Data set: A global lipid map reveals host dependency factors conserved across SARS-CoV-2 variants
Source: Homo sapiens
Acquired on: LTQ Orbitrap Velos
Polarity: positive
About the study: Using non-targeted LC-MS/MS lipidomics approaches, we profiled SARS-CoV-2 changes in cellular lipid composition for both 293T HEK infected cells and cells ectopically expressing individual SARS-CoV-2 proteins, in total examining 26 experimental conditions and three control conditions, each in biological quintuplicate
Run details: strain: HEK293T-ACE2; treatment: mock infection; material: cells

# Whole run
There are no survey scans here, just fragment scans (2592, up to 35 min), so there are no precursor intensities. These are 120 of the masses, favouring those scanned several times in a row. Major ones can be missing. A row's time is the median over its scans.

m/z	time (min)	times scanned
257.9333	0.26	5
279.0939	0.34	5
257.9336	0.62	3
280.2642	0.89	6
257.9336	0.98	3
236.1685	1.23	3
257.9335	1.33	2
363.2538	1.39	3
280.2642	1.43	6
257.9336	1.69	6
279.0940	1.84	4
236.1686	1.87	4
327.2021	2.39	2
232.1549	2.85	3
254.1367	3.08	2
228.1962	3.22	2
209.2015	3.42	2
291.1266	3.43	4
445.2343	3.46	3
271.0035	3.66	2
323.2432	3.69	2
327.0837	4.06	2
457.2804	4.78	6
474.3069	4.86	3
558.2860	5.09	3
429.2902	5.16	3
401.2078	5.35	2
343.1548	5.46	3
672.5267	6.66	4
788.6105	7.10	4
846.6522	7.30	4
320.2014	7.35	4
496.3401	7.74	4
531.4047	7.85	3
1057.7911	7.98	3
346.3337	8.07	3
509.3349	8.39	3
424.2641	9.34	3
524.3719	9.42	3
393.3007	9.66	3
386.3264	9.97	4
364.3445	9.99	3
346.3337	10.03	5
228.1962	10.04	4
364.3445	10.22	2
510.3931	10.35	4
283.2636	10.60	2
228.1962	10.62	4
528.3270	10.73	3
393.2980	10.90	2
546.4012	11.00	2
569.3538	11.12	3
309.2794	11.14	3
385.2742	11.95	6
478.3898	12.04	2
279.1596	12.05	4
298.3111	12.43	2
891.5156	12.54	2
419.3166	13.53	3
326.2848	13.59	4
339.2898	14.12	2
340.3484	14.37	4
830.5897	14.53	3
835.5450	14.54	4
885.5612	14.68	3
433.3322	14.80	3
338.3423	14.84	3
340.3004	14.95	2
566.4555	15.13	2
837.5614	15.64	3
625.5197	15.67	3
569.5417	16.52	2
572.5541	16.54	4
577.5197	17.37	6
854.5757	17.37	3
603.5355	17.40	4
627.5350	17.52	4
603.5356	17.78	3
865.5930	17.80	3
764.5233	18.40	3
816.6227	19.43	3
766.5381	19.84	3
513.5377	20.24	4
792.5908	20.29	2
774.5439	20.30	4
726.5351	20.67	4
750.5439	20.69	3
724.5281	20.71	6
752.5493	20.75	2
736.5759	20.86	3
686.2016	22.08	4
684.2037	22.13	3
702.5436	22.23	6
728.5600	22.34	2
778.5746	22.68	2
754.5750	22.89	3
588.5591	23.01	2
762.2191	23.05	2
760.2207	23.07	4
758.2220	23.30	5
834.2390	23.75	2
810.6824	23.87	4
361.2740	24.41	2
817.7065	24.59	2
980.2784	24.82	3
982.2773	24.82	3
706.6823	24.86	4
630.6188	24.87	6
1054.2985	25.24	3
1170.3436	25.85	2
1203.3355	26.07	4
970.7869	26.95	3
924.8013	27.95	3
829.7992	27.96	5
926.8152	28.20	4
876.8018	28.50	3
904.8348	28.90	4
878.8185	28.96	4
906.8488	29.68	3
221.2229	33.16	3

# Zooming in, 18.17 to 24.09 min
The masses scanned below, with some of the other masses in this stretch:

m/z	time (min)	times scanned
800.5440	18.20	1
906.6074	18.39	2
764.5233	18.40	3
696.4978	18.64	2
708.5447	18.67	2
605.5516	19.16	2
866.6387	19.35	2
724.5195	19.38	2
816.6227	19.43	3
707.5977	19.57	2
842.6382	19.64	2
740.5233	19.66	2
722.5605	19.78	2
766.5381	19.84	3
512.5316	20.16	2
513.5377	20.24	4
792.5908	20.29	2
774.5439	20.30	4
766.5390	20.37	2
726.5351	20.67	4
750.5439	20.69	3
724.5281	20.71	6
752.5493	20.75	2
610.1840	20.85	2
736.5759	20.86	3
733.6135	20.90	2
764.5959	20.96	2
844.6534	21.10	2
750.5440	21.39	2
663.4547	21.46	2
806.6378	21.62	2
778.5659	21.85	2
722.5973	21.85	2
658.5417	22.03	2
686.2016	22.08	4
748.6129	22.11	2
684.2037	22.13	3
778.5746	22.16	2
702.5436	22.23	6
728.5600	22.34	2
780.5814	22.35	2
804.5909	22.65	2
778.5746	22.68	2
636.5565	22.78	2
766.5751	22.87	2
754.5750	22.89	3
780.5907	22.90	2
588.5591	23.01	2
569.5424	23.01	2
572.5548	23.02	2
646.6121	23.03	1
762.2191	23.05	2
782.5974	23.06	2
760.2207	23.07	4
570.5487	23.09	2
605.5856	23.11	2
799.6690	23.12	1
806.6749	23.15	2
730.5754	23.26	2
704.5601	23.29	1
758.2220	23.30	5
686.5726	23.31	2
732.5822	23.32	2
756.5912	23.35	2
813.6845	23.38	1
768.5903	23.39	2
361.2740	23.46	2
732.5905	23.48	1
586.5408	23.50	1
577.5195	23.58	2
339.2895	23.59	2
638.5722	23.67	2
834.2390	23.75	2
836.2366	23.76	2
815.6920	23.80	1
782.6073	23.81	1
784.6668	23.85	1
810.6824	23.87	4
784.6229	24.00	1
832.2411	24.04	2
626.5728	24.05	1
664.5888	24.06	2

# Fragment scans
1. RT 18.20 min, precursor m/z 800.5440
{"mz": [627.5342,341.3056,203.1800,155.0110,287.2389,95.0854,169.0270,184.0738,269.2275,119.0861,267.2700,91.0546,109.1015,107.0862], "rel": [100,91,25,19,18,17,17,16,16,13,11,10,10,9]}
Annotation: C43H79NO10P+; most likely C43H78NO10P as [M+H]+. No structure assigned.
Peak formulas, by exact mass:
  91.0546 C7H7+
  95.0854 C7H11+
  107.0862 C8H11+
  109.1015 C8H13+
  119.0861 C9H11+
  155.0110 C3H8O5P+
  169.0270 C4H10O5P+
  184.0738 C5H15NO4P+
  203.1800 C15H23+
  269.2275 C20H29+
  341.3056 C21H41O3+
  627.5342 C41H71O4+

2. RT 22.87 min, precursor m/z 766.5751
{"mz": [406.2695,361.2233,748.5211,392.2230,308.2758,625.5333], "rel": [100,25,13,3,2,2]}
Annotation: Best ion formula, uncertain: C44H81NO7P+.

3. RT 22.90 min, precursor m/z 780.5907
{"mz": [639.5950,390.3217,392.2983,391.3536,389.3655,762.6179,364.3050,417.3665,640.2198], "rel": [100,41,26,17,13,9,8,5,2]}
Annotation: Best ion formula, uncertain: C45H83NO7P+.

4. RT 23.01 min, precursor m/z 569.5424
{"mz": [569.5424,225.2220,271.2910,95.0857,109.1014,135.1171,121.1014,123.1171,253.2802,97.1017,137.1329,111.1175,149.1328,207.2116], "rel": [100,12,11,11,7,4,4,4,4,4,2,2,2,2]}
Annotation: By mass alone: 149.1328 C11H17+, 137.1329 C10H17+, 135.1171 C10H15+, 123.1171 C9H15+, 121.1014 C9H13+, 111.1175 C8H15+, 109.1014 C8H13+, 97.1017 C7H13+, 95.0857 C7H11+.

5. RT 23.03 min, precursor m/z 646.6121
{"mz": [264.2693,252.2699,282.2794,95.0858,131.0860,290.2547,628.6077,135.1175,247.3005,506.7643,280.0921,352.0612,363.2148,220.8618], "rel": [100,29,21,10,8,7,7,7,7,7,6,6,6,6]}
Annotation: Fragments are those of a ceramide. Mass fits Cer 18:1;O2/24:2, C42H79NO3, as [M+H]+. Double-bond positions are not determined.
Peak formulas, by exact mass:
  95.0858 C7H11+
  131.0860 C10H11+
  135.1175 C10H15+
  252.2699 C17H34N+
  264.2693 C18H34N+
  282.2794 C18H36NO+

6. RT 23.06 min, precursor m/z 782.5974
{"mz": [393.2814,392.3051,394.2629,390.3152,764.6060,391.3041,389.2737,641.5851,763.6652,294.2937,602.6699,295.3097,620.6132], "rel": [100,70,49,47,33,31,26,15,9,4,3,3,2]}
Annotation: Best ion formula, uncertain: C45H83NO7P+. What was isolated is the M+2 isotope of that ion.

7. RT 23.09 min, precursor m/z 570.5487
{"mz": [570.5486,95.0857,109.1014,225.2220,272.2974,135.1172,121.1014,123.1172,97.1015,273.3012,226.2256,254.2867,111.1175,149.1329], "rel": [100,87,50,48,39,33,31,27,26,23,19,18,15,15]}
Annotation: By mass alone: 149.1329 C11H17+, 135.1172 C10H15+, 123.1172 C9H15+, 121.1014 C9H13+, 111.1175 C8H15+, 109.1014 C8H13+, 97.1015 C7H13+, 95.0857 C7H11+.

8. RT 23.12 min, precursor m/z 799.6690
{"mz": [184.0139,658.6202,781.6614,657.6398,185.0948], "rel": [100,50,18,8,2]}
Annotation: Probably PE-Cer 44:2;O2, C46H91N2O6P, as [M+H]+. A better scan would help confirm this.
Peak formulas, by exact mass:
  781.6614 C46H90N2O5P+ (loss of H2O)

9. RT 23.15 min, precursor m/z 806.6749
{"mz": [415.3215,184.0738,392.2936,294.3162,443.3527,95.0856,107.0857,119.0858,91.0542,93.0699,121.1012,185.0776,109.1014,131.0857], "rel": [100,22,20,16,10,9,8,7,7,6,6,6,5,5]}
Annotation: By mass alone: 121.1012 C9H13+, 119.0858 C9H11+, 109.1014 C8H13+, 107.0857 C8H11+, 95.0856 C7H11+, 93.0699 C7H9+, 91.0542 C7H7+.

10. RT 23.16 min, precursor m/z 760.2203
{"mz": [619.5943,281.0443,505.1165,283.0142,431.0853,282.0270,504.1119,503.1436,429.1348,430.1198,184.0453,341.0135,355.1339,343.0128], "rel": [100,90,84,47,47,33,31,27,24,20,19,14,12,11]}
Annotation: Reads as siloxane background ion. A better scan would help confirm this.

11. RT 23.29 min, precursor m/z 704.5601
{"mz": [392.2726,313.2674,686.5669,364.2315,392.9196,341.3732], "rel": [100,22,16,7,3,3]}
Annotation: Best ion formula, uncertain: C39H79NO7P+. A better scan would help confirm this. Some main peaks are unassigned, so the spectrum may be mixed.

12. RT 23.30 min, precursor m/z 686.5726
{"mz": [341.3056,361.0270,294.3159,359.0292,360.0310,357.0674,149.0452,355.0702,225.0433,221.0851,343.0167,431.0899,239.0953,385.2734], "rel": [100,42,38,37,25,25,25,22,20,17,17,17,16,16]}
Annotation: The ion is C43H76NO5+.

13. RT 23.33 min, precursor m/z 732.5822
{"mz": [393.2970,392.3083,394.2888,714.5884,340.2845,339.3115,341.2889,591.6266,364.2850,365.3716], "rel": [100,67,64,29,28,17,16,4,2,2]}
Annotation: Best ion formula, uncertain: C41H81NO7P+. What was isolated is the M+2 isotope of that ion.

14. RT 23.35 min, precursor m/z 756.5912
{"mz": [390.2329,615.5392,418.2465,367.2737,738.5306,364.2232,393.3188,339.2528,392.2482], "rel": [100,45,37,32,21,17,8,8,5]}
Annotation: Best ion formula, uncertain: C43H83NO7P+. A better scan would help confirm this.

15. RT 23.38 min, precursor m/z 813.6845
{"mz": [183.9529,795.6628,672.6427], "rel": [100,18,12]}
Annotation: The ion is C47H94N2O6P+. A better scan would help confirm this. Some main peaks are unassigned, so the spectrum may be mixed.

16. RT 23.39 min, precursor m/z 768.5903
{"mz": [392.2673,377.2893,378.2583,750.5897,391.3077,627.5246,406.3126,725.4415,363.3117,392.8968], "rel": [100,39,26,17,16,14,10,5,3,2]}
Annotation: The ion is C44H83NO7P+. A better scan would help confirm this.

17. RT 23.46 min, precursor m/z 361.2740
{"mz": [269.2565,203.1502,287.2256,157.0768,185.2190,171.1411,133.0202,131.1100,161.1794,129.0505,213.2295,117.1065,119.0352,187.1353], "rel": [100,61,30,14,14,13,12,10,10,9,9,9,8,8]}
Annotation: The ion is C23H37O3+. A better scan would help confirm this. Some main peaks are unassigned, so the spectrum may be mixed.

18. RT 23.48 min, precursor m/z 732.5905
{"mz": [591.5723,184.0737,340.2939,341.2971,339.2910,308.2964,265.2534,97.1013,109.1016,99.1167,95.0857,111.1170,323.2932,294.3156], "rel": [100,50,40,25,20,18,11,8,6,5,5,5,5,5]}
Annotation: Best ion formula, uncertain: C41H83NO7P+.
Peak formulas, by exact mass:
  95.0857 C7H11+
  97.1013 C7H13+
  99.1167 C7H15+
  109.1016 C8H13+
  111.1170 C8H15+
  184.0737 C5H15NO4P+
  265.2534 C18H33O+
  294.3156 C20H40N+
  308.2964 C20H38NO+
  339.2910 C21H39O3+
  591.5723 C39H75O3+

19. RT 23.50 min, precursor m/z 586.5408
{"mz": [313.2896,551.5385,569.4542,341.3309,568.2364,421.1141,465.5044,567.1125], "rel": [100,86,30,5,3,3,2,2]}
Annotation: The ion is C35H72NO5+. A better scan would help confirm this. Some main peaks are unassigned, so the spectrum may be mixed.

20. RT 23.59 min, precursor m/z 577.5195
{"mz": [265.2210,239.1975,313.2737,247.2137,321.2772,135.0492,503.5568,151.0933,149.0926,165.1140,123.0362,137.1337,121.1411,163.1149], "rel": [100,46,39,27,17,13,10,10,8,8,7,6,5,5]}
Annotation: Best ion formula, uncertain: C37H69O4+. Some main peaks are unassigned, so the spectrum may be mixed.

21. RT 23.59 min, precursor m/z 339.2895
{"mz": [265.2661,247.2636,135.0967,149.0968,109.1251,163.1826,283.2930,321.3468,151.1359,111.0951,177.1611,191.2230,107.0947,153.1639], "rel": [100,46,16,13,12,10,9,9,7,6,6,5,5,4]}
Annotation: The ion is C21H39O3+. A better scan would help confirm this. Some main peaks are unassigned, so the spectrum may be mixed.

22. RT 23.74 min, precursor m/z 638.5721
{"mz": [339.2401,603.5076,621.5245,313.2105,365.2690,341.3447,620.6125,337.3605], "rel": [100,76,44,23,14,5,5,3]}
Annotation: The ion is C39H76NO5+. A better scan would help confirm this. Some main peaks are unassigned, so the spectrum may be mixed.

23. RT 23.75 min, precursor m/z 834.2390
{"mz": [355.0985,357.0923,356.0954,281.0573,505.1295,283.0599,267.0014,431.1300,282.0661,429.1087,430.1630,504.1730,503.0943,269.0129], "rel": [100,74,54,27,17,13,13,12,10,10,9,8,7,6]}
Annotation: Reads as siloxane background ion. A better scan would help confirm this.

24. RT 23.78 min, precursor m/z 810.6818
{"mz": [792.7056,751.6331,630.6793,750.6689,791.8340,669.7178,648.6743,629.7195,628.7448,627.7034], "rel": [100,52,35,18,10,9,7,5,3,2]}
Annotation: Best ion formula, uncertain: C48H92NO8+. A better scan would help confirm this. Some main peaks are unassigned, so the spectrum may be mixed.

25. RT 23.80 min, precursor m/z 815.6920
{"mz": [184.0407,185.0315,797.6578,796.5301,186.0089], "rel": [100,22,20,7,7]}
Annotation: A weak lead: SM 42:2;O2, C47H93N2O6P, [M+H]+. What was isolated is the M+2 isotope of that ion.

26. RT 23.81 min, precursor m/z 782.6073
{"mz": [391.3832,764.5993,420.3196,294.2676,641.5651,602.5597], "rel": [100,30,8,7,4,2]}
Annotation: Best ion formula, uncertain: C45H85NO7P+. A better scan would help confirm this.

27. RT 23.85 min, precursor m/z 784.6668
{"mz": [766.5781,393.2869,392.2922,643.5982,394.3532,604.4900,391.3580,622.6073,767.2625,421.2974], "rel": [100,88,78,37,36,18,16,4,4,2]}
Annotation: Best ion formula, uncertain: C46H90NO8+. A better scan would help confirm this.
Peak formulas, by exact mass:
  391.3580 C26H47O2+
  392.2922 C24H40O4+•
  393.2869 C23H39NO4+•

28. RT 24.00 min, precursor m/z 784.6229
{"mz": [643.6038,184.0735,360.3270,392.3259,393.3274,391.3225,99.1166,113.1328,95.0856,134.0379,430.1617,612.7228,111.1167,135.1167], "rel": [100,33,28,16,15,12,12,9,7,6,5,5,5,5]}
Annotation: The ion is C45H87NO7P+.
Peak formulas, by exact mass:
  95.0856 C7H11+
  99.1166 C7H15+
  111.1167 C8H15+
  113.1328 C8H17+
  135.1167 C10H15+
  184.0735 C5H15NO4P+
  360.3270 C24H42NO+
  391.3225 C25H43O3+
  643.6038 C43H79O3+

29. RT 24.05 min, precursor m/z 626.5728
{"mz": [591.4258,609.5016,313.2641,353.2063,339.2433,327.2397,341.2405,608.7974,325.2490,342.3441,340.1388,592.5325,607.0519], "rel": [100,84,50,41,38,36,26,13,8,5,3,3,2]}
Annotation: Best ion formula, uncertain: C38H76NO5+. A better scan would help confirm this. Some main peaks are unassigned, so the spectrum may be mixed.

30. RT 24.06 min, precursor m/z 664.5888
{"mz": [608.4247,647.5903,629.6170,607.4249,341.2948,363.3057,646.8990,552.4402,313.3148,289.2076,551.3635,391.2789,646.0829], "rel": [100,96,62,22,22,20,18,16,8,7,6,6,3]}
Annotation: Best ion formula, uncertain: C41H78NO5+. Some main peaks are unassigned, so the spectrum may be mixed.

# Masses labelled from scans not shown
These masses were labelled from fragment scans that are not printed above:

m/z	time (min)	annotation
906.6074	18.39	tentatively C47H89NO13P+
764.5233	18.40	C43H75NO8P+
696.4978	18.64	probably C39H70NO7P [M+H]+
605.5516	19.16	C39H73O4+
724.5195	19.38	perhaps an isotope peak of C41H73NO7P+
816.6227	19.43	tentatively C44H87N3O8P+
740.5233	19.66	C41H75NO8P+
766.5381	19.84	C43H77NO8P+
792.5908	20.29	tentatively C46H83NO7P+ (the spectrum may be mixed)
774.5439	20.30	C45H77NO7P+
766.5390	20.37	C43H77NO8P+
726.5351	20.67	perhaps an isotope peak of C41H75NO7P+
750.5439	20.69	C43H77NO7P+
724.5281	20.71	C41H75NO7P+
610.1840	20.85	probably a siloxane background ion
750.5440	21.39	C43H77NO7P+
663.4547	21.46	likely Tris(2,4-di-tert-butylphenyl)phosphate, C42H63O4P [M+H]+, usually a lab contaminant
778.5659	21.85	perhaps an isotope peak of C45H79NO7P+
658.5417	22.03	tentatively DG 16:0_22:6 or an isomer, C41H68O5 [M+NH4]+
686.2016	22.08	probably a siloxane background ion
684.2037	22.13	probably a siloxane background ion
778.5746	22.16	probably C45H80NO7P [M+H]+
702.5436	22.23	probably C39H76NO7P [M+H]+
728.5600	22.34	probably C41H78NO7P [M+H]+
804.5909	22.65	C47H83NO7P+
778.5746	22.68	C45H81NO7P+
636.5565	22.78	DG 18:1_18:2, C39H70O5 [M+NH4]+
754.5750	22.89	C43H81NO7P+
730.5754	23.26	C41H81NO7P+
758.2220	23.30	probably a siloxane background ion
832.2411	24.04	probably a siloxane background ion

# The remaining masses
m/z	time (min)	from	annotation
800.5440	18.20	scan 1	probably C43H78NO10P [M+H]+
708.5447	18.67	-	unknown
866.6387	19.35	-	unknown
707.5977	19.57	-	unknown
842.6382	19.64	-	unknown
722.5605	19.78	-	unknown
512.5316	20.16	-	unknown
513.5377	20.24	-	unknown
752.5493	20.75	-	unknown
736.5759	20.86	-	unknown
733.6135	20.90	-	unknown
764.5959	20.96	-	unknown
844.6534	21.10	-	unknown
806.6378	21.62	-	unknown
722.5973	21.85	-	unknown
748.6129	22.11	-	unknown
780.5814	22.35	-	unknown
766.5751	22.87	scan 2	tentatively C44H81NO7P+
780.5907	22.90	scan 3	tentatively C45H83NO7P+
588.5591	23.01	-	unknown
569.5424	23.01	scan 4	unknown
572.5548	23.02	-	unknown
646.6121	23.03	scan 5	Cer 18:1;O2/24:2, C42H79NO3 [M+H]+
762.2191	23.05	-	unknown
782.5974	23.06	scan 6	perhaps an isotope peak of C45H83NO7P+
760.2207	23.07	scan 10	probably a siloxane background ion
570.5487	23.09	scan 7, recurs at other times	unknown (perhaps background, or a peak's tail)
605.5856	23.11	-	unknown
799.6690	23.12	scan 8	likely PE-Cer 44:2;O2, C46H91N2O6P [M+H]+
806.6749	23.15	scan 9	unknown
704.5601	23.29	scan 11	tentatively C39H79NO7P+ (the spectrum may be mixed)
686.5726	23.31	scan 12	probably C43H76NO5+
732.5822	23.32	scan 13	perhaps an isotope peak of C41H81NO7P+
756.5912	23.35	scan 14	tentatively C43H83NO7P+
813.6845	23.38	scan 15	probably C47H94N2O6P+ (the spectrum may be mixed)
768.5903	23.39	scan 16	probably C44H83NO7P+
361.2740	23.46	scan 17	probably C23H37O3+ (the spectrum may be mixed)
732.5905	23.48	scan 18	tentatively C41H83NO7P+
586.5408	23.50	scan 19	probably C35H72NO5+ (the spectrum may be mixed)
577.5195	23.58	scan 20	tentatively C37H69O4+ (the spectrum may be mixed)
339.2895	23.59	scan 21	probably C21H39O3+ (the spectrum may be mixed)
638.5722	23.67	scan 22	probably C39H76NO5+ (the spectrum may be mixed)
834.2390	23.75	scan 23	probably a siloxane background ion
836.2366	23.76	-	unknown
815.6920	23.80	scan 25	perhaps an isotope peak of C47H94N2O6P+
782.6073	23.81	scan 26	tentatively C45H85NO7P+
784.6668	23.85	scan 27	tentatively C46H90NO8+
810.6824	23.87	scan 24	tentatively C48H92NO8+ (the spectrum may be mixed)
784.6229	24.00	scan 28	C45H87NO7P+
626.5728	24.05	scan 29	tentatively C38H76NO5+ (the spectrum may be mixed)
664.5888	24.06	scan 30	tentatively C41H78NO5+ (the spectrum may be mixed)